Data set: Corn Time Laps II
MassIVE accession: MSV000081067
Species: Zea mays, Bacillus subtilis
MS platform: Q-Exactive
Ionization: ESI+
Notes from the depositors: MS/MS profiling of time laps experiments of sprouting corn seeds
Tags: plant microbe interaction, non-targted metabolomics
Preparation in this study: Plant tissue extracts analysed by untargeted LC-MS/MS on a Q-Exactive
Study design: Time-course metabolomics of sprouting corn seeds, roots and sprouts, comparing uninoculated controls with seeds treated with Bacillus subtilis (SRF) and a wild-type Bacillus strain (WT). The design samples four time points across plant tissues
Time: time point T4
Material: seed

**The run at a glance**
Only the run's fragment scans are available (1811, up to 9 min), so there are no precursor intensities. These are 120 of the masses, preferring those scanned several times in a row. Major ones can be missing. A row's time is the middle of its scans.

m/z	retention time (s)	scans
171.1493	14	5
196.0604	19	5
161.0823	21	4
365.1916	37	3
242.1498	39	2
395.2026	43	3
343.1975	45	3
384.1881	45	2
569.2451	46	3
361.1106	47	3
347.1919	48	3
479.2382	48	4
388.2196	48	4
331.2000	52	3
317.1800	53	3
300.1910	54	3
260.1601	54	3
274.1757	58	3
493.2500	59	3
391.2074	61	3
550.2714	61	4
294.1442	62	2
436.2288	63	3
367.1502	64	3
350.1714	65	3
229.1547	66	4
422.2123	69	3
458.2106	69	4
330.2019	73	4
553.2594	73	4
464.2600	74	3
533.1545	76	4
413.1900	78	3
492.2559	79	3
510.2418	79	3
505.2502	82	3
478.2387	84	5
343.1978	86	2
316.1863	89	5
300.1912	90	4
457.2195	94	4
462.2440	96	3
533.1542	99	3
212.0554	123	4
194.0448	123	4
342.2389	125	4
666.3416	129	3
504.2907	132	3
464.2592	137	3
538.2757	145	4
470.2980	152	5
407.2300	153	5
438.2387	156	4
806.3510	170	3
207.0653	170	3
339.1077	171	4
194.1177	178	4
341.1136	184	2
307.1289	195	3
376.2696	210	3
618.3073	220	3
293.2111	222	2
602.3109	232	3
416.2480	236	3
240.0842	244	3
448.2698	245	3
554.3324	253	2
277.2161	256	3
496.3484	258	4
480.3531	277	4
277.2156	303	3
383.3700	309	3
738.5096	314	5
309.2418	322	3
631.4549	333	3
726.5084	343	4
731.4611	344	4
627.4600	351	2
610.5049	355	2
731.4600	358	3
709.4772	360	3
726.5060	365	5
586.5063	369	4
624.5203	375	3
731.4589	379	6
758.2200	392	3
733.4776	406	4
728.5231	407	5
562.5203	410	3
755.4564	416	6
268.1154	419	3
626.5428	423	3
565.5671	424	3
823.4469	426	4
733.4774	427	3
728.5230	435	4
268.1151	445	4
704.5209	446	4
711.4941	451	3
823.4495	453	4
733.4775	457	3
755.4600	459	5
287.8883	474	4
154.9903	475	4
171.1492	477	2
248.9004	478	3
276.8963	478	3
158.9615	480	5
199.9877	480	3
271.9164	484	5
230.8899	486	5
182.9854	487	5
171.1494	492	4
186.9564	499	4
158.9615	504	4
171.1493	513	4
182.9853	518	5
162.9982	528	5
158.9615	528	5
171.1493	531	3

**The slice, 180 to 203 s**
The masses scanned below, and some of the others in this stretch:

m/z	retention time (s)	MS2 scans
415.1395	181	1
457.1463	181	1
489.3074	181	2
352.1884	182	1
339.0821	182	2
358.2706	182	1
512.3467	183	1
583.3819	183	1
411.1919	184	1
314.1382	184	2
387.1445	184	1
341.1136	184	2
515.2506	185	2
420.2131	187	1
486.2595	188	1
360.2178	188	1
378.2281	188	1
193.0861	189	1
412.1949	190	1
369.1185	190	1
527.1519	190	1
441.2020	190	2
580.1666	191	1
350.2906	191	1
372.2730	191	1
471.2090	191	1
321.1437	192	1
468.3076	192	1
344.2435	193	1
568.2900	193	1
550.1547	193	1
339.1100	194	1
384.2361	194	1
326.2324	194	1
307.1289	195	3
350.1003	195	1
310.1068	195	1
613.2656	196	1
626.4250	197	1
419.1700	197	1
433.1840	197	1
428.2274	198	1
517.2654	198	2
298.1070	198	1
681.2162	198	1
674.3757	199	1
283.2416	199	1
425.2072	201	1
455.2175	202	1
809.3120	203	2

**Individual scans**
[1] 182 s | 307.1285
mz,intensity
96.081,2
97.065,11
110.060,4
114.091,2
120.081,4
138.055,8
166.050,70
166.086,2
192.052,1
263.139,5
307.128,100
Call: Formula candidates: C15H19N2O5+ 0.83. If right, neutral C15H18N2O5, [M+H]+. Under C15H19N2O5+: fragment formulas: 263.139 C14H19N2O3+, 166.050 C8H8NO3+, 138.055 C7H8NO2+, 120.081 C8H10N+, 110.060 C6H8NO+, 97.065 C6H9O+. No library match.

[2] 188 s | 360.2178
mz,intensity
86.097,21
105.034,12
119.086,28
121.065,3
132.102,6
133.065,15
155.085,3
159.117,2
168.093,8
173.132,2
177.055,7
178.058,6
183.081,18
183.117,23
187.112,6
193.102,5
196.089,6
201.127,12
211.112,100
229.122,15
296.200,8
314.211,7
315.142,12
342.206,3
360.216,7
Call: Tentative composition C21H30NO4+. (p = 0.81).
Annotated peaks: 86.097 C5H12N+; 105.034 C7H5O+; 119.086 C9H11+; 132.102 C6H14NO2+; 133.065 C9H9O+; 177.055 C10H9O3+; 183.081 C13H11O+; 183.117 C14H15+; 187.112 C13H15O+; 193.102 C15H13+; 201.127 C14H17O+; 211.112 C15H15O+; 229.122 C15H17O2+; 296.200 C20H26NO+ (loss of CH2O2 + H2O); 314.211 C20H28NO2+ (loss of CH2O2); 360.216 C21H30NO4+ (precursor)

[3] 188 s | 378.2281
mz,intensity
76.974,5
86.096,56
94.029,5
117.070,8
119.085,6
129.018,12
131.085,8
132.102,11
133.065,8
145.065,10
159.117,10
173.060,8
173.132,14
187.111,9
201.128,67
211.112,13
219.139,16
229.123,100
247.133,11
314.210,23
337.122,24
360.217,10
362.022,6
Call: Ion C21H32NO5+, likely [M+H]+ of C21H31NO5; structure open. (p = 0.92).
Annotated peaks: 86.096 C5H12N+; 94.029 C5H4NO+; 117.070 C9H9+; 119.085 C9H11+; 129.018 C5H5O4+; 131.085 C10H11+; 132.102 C6H14NO2+; 133.065 C9H9O+; 145.065 C10H9O+; 159.117 C12H15+; 173.060 C11H9O2+; 173.132 C13H17+; 187.111 C13H15O+; 201.128 C14H17O+; 229.123 C15H17O2+; 247.133 C15H19O3+; 314.210 C20H28NO2+ (loss of CH2O2 + H2O); 360.217 C21H30NO4+ (loss of H2O)

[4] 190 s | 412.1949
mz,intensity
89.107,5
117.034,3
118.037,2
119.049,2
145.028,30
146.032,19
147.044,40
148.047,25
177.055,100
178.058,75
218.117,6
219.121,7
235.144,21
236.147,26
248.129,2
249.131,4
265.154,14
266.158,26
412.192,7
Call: Ion C23H27N2O5+, likely [M+H]+ of C23H26N2O5; structure open. The selected precursor is its M+1 isotope peak. (p = 0.73)

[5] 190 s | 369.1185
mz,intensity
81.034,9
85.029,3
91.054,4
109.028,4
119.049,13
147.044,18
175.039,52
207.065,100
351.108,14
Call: Composition C17H21O9+; not identified further. (p = 1.00).
Annotated peaks: 81.034 C5H5O+; 91.054 C7H7+; 109.028 C6H5O2+; 119.049 C8H7O+; 147.044 C9H7O2+; 175.039 C10H7O3+; 207.065 C11H11O4+; 351.108 C17H19O8+ (loss of H2O)

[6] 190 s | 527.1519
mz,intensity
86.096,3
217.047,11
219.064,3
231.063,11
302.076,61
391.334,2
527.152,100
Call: Ion C25H28NaO11+, likely [M+Na]+ of C25H28O11; structure open. (p = 0.71).
Annotated peaks: 217.047 C10H10NaO4+; 219.064 C12H11O4+; 231.063 C11H12NaO4+; 302.076 C14H15NaO6+•; 527.152 C25H28NaO11+ (precursor)

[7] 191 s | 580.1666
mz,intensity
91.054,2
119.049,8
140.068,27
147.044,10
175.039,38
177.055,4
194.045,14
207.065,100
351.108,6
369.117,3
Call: Ion C26H30NO14+, likely [M+H]+ of C26H29NO14; structure open. (p = 0.75).
Annotated peaks: 119.049 C8H7O+; 147.044 C9H7O2+; 175.039 C10H7O3+; 177.055 C10H9O3+; 194.045 C9H8NO4+; 207.065 C11H11O4+; 351.108 C17H19O8+

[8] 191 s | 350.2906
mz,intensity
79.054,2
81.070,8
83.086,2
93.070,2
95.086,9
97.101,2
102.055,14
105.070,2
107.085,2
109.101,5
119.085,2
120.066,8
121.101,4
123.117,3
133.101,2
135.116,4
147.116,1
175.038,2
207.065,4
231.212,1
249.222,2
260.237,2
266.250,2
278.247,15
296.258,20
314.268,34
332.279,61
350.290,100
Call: Ion C18H40NO5+, likely [M+H]+ of C18H39NO5; structure open. (p = 0.97).
Annotated peaks: 81.070 C6H9+; 95.086 C7H11+; 102.055 C4H8NO2+; 105.070 C8H9+; 109.101 C8H13+; 120.066 C4H10NO3+; 121.101 C9H13+; 123.117 C9H15+; 135.116 C10H15+; 278.247 C18H32NO+; 296.258 C18H34NO2+ (loss of 3 H2O); 314.268 C18H36NO3+ (loss of 2 H2O); 332.279 C18H38NO4+ (loss of H2O); 350.290 C18H40NO5+ (precursor)

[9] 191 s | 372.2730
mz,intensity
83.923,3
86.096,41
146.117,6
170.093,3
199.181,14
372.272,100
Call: Elutes with scan 8, and the two masses fit one molecule, C18H39NO5, as [M+H]+ there and [M+Na]+ here. That would make the ion C18H39NNaO5+.
Annotated peaks: 86.096 C5H12N+; 146.117 C7H16NO2+; 372.272 C18H39NNaO5+ (precursor)

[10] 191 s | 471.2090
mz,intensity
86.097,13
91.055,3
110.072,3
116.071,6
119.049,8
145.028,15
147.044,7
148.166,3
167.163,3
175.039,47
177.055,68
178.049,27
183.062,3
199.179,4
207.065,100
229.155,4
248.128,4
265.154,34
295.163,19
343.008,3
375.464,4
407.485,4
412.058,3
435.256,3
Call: Ion C25H31N2O7+, likely [M+H]+ of C25H30N2O7; structure open. (p = 0.99).
Chance of each structure for C25H30N2O7 [M+H]+: COc1cc(C=CC(=O)NCCCCNC(=O)C=Cc2cc(OC)c(O)c(OC)c2)ccc1O (in silico) (0.16); COc1cc(C=CC(=O)N(CCCCN)C(=O)C=Cc2cc(OC)c(O)c(OC)c2)ccc1O (in silico) (0.03); not listed (0.81)
Annotated peaks: 86.097 C5H12N+; 116.071 C5H10NO2+; 119.049 C8H7O+; 145.028 C9H5O2+; 147.044 C9H7O2+; 175.039 C10H7O3+; 177.055 C10H9O3+; 178.049 C9H8NO3+; 207.065 C11H11O4+; 229.155 C11H21N2O3+; 248.128 C14H18NO3+; 265.154 C14H21N2O3+

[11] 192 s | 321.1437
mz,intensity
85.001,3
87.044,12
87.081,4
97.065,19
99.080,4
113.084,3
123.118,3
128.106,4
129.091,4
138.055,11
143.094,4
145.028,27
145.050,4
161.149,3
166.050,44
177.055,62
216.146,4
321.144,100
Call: Formula candidates: C16H21N2O5+ 0.60. If right, neutral C16H20N2O5, [M+H]+. Under C16H21N2O5+: fragment formulas: 177.055 C10H9O3+, 166.050 C8H8NO3+, 145.050 C6H9O4+, 145.028 C9H5O2+, 138.055 C7H8NO2+, 129.091 C7H13O2+, 128.106 C7H14NO+, 123.118 C9H15+, 99.080 C6H11O+, 97.065 C6H9O+, 87.081 C5H11O+, 87.044 C4H7O2+. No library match.

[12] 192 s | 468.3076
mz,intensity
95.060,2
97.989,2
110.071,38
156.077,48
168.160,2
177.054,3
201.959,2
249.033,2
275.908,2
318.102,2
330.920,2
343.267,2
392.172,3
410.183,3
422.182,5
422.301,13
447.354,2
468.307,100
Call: Ion C24H42N3O6+, likely [M+H]+ of C24H41N3O6; structure open. (p = 0.93).
Annotated peaks: 95.060 C5H7N2+; 110.071 C5H8N3+; 156.077 C6H10N3O2+; 177.054 C10H9O3+; 422.301 C23H40N3O4+ (loss of CH2O2); 468.307 C24H42N3O6+ (precursor)

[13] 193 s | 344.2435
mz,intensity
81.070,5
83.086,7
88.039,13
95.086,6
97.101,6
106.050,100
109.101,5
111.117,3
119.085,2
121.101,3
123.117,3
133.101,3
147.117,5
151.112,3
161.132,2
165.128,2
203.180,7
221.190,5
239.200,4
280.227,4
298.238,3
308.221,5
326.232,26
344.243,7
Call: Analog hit: FA 15:1 amide of serine | [M+H]+ | delta +15.9949 | +O. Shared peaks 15, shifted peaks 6. That gives C18H33NO5 ([M+H]+). Likely change: an extra oxygen (hydroxylated or oxidized form). The link is tentative.
Annotated peaks: 81.070 C6H9+; 83.086 C6H11+; 88.039 C3H6NO2+; 95.086 C7H11+; 97.101 C7H13+; 106.050 C3H8NO3+; 109.101 C8H13+; 111.117 C8H15+; 121.101 C9H13+; 123.117 C9H15+; 151.112 C10H15O+; 165.128 C11H17O+; 221.190 C15H25O+; 239.200 C15H27O2+; 280.227 C17H30NO2+ (loss of CH2O2 + H2O); 326.232 C18H32NO4+ (loss of H2O); 344.243 C18H34NO5+ (precursor)

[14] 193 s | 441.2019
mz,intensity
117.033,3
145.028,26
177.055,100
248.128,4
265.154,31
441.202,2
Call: Neutral formula C24H28N2O6 ([M+H]+); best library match Diferuloyl putrescine, SMILES COc1cc(C=CC(=O)NCCCCNC(=O)C=Cc2ccc(O)c(OC)c2)ccc1O. Isomers are not excluded.
Annotated peaks: 117.033 C8H5O+; 145.028 C9H5O2+; 177.055 C10H9O3+ feruloyl acylium; 248.128 C14H18NO3+; 265.154 C14H21N2O3+; 441.202 C24H29N2O6+ (precursor)

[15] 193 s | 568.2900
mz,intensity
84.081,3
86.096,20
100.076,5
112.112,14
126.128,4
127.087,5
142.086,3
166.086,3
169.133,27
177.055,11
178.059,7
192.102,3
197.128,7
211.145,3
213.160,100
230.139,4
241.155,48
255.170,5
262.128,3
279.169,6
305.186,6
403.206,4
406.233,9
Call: Tentative composition C27H42N3O10+. (p = 0.59).
Annotated peaks: 86.096 C5H12N+; 100.076 C5H10NO+; 112.112 C7H14N+; 127.087 C6H11N2O+; 169.133 C9H17N2O+; 177.055 C10H9O3+; 197.128 C10H17N2O2+; 213.160 C11H21N2O2+; 241.155 C12H21N2O3+; 255.170 C13H23N2O3+; 279.169 C15H23N2O3+; 305.186 C17H25N2O3+; 406.233 C21H32N3O5+

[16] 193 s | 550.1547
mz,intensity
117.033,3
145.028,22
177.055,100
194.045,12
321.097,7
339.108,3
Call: Ion C25H28NO13+, likely [M+H]+ of C25H27NO13; structure open. (p = 0.94).
Annotated peaks: 145.028 C9H5O2+; 177.055 C10H9O3+; 194.045 C9H8NO4+; 321.097 C16H17O7+

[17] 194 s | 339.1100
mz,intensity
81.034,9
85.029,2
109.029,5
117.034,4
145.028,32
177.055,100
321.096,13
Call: Tentatively HY-N2723, COc1cc(C=CC(=O)OCC2OC(O)C(O)C(O)C2O)ccc1O or a related isomer (C16H20O9, [M+H-H2O]+). (p = 0.51). Likely class: Cinnamic acids and derivatives.
Chance of each structure for C16H20O9 [M+H-H2O]+: HY-N2723, COc1cc(C=CC(=O)OCC2OC(O)C(O)C(O)C2O)ccc1O (0.19); Feruloyl Hexoside, COc1cc(C=CC(=O)OC2OC(CO)C(O)C(O)C2O)ccc1O (0.14); not listed (0.67)
Annotated peaks: 81.034 C5H5O+; 109.029 C6H5O2+; 117.034 C8H5O+; 145.028 C9H5O2+; 177.055 C10H9O3+; 321.096 C16H17O7+ (loss of H2O)

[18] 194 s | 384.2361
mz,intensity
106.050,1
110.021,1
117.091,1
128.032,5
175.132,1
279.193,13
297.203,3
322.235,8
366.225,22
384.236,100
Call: Tentative composition C18H35NNaO6+. (p = 0.51).
Annotated peaks: 128.032 C3H7NNaO3+; 279.193 C15H28NaO3+; 297.203 C15H30NaO4+ (loss of C3H5NO2); 322.235 C17H33NNaO3+ (loss of CH2O3); 366.225 C18H33NNaO5+ (loss of H2O); 384.236 C18H35NNaO6+ (precursor)

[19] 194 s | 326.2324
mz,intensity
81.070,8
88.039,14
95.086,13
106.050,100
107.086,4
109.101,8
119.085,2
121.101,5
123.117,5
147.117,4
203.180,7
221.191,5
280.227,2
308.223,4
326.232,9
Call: Appears at about the same time as scan 13, and together they fit one molecule, C18H33NO5, as [M+H]+ there and [M+H-H2O]+ here. That would make the ion C18H32NO4+.
Annotated peaks: 81.070 C6H9+; 88.039 C3H6NO2+; 95.086 C7H11+; 106.050 C3H8NO3+; 107.086 C8H11+; 109.101 C8H13+; 119.085 C9H11+; 121.101 C9H13+; 123.117 C9H15+; 147.117 C11H15+; 203.180 C15H23+; 221.191 C15H25O+; 280.227 C17H30NO2+ (loss of CH2O2); 308.223 C18H30NO3+ (loss of H2O); 326.232 C18H32NO4+ (precursor)

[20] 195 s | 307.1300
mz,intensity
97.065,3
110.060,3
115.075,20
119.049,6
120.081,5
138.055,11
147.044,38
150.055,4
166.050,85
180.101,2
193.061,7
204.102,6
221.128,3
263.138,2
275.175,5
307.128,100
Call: Tentative composition C15H19N2O5+. (p = 0.51).
Annotated peaks: 97.065 C6H9O+; 110.060 C6H8NO+; 115.075 C6H11O2+; 119.049 C8H7O+; 120.081 C8H10N+; 138.055 C7H8NO2+; 147.044 C9H7O2+; 150.055 C8H8NO2+; 166.050 C8H8NO3+; 193.061 C9H9N2O3+; 204.102 C12H14NO2+; 307.128 C15H19N2O5+ (precursor)

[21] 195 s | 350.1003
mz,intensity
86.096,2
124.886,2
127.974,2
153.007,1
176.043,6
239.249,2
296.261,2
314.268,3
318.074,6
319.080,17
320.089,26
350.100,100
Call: Losses from the precursor: CH2O to 320.089, CH4O to 318.074. Low-mass fragments fit 86.096 C5H12N+. Formula candidates: C18H17NNaO5+ 0.14. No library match.

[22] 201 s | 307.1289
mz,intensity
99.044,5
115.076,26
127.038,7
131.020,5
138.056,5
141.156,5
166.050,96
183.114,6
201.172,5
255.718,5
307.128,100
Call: Tentative composition C15H19N2O5+. Another ion of the same compound would help confirm this. (p = 0.69).
Annotated peaks: 99.044 C5H7O2+; 115.076 C6H11O2+; 127.038 C6H7O3+; 138.056 C7H8NO2+; 166.050 C8H8NO3+; 307.128 C15H19N2O5+ (precursor)

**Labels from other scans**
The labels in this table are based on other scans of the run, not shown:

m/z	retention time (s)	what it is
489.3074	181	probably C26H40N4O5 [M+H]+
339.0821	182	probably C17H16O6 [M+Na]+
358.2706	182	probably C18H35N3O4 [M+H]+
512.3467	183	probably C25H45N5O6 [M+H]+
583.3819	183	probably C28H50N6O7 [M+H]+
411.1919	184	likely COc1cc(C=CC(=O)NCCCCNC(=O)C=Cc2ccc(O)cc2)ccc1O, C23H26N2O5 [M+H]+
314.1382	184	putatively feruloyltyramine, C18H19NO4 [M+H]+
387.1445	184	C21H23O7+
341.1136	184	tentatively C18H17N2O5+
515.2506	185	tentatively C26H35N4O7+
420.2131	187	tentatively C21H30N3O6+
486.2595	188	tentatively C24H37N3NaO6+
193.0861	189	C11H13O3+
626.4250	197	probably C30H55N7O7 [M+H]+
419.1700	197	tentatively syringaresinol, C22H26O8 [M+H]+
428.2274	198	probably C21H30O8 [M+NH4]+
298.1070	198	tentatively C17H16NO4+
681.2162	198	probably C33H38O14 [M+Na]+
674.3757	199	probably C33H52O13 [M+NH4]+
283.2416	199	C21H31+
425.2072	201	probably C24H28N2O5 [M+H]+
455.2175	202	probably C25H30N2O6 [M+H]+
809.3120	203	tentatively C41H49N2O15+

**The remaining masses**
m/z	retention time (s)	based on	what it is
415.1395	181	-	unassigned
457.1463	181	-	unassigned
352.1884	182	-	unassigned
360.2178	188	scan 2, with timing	probably [M+H-H2O]+ of the molecule that gives 378.2281 (C21H31NO5)
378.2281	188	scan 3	probably C21H31NO5 [M+H]+
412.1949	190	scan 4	perhaps an isotope peak of C23H27N2O5+
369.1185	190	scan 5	C17H21O9+
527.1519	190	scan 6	probably C25H28O11 [M+Na]+
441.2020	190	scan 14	putatively Diferuloyl putrescine, C24H28N2O6 [M+H]+
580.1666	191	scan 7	probably C26H29NO14 [M+H]+
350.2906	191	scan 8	probably C18H39NO5 [M+H]+
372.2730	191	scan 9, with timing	probably [M+Na]+ of the molecule that gives 350.2906 (C18H39NO5)
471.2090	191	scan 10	probably C25H30N2O7 [M+H]+
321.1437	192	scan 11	unassigned
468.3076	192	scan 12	probably C24H41N3O6 [M+H]+
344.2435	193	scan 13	probably C18H33NO5 [M+H]+
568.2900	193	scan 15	tentatively C27H42N3O10+
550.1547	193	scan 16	probably C25H27NO13 [M+H]+
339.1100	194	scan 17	tentatively HY-N2723 or an isomer, C16H20O9 [M+H-H2O]+
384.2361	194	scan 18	tentatively C18H35NNaO6+
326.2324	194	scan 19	C18H32NO4+
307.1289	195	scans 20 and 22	tentatively C15H19N2O5+
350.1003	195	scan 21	unassigned
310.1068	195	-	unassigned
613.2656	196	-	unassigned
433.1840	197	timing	probably [M+Na]+ of the molecule that gives 428.2274 (C21H30O8)
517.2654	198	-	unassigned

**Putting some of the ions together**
- At 188 s, 2 masses probably come from one molecule, C21H31NO5: 378.2281 [M+H]+ and 360.2178 [M+H-H2O]+.
- At 191 s, 2 masses probably come from one molecule, C18H39NO5: 350.2906 [M+H]+ and 372.2730 [M+Na]+.
- At 198 s, 2 masses probably come from one molecule, C21H30O8: 428.2274 [M+NH4]+ and 433.1840 [M+Na]+.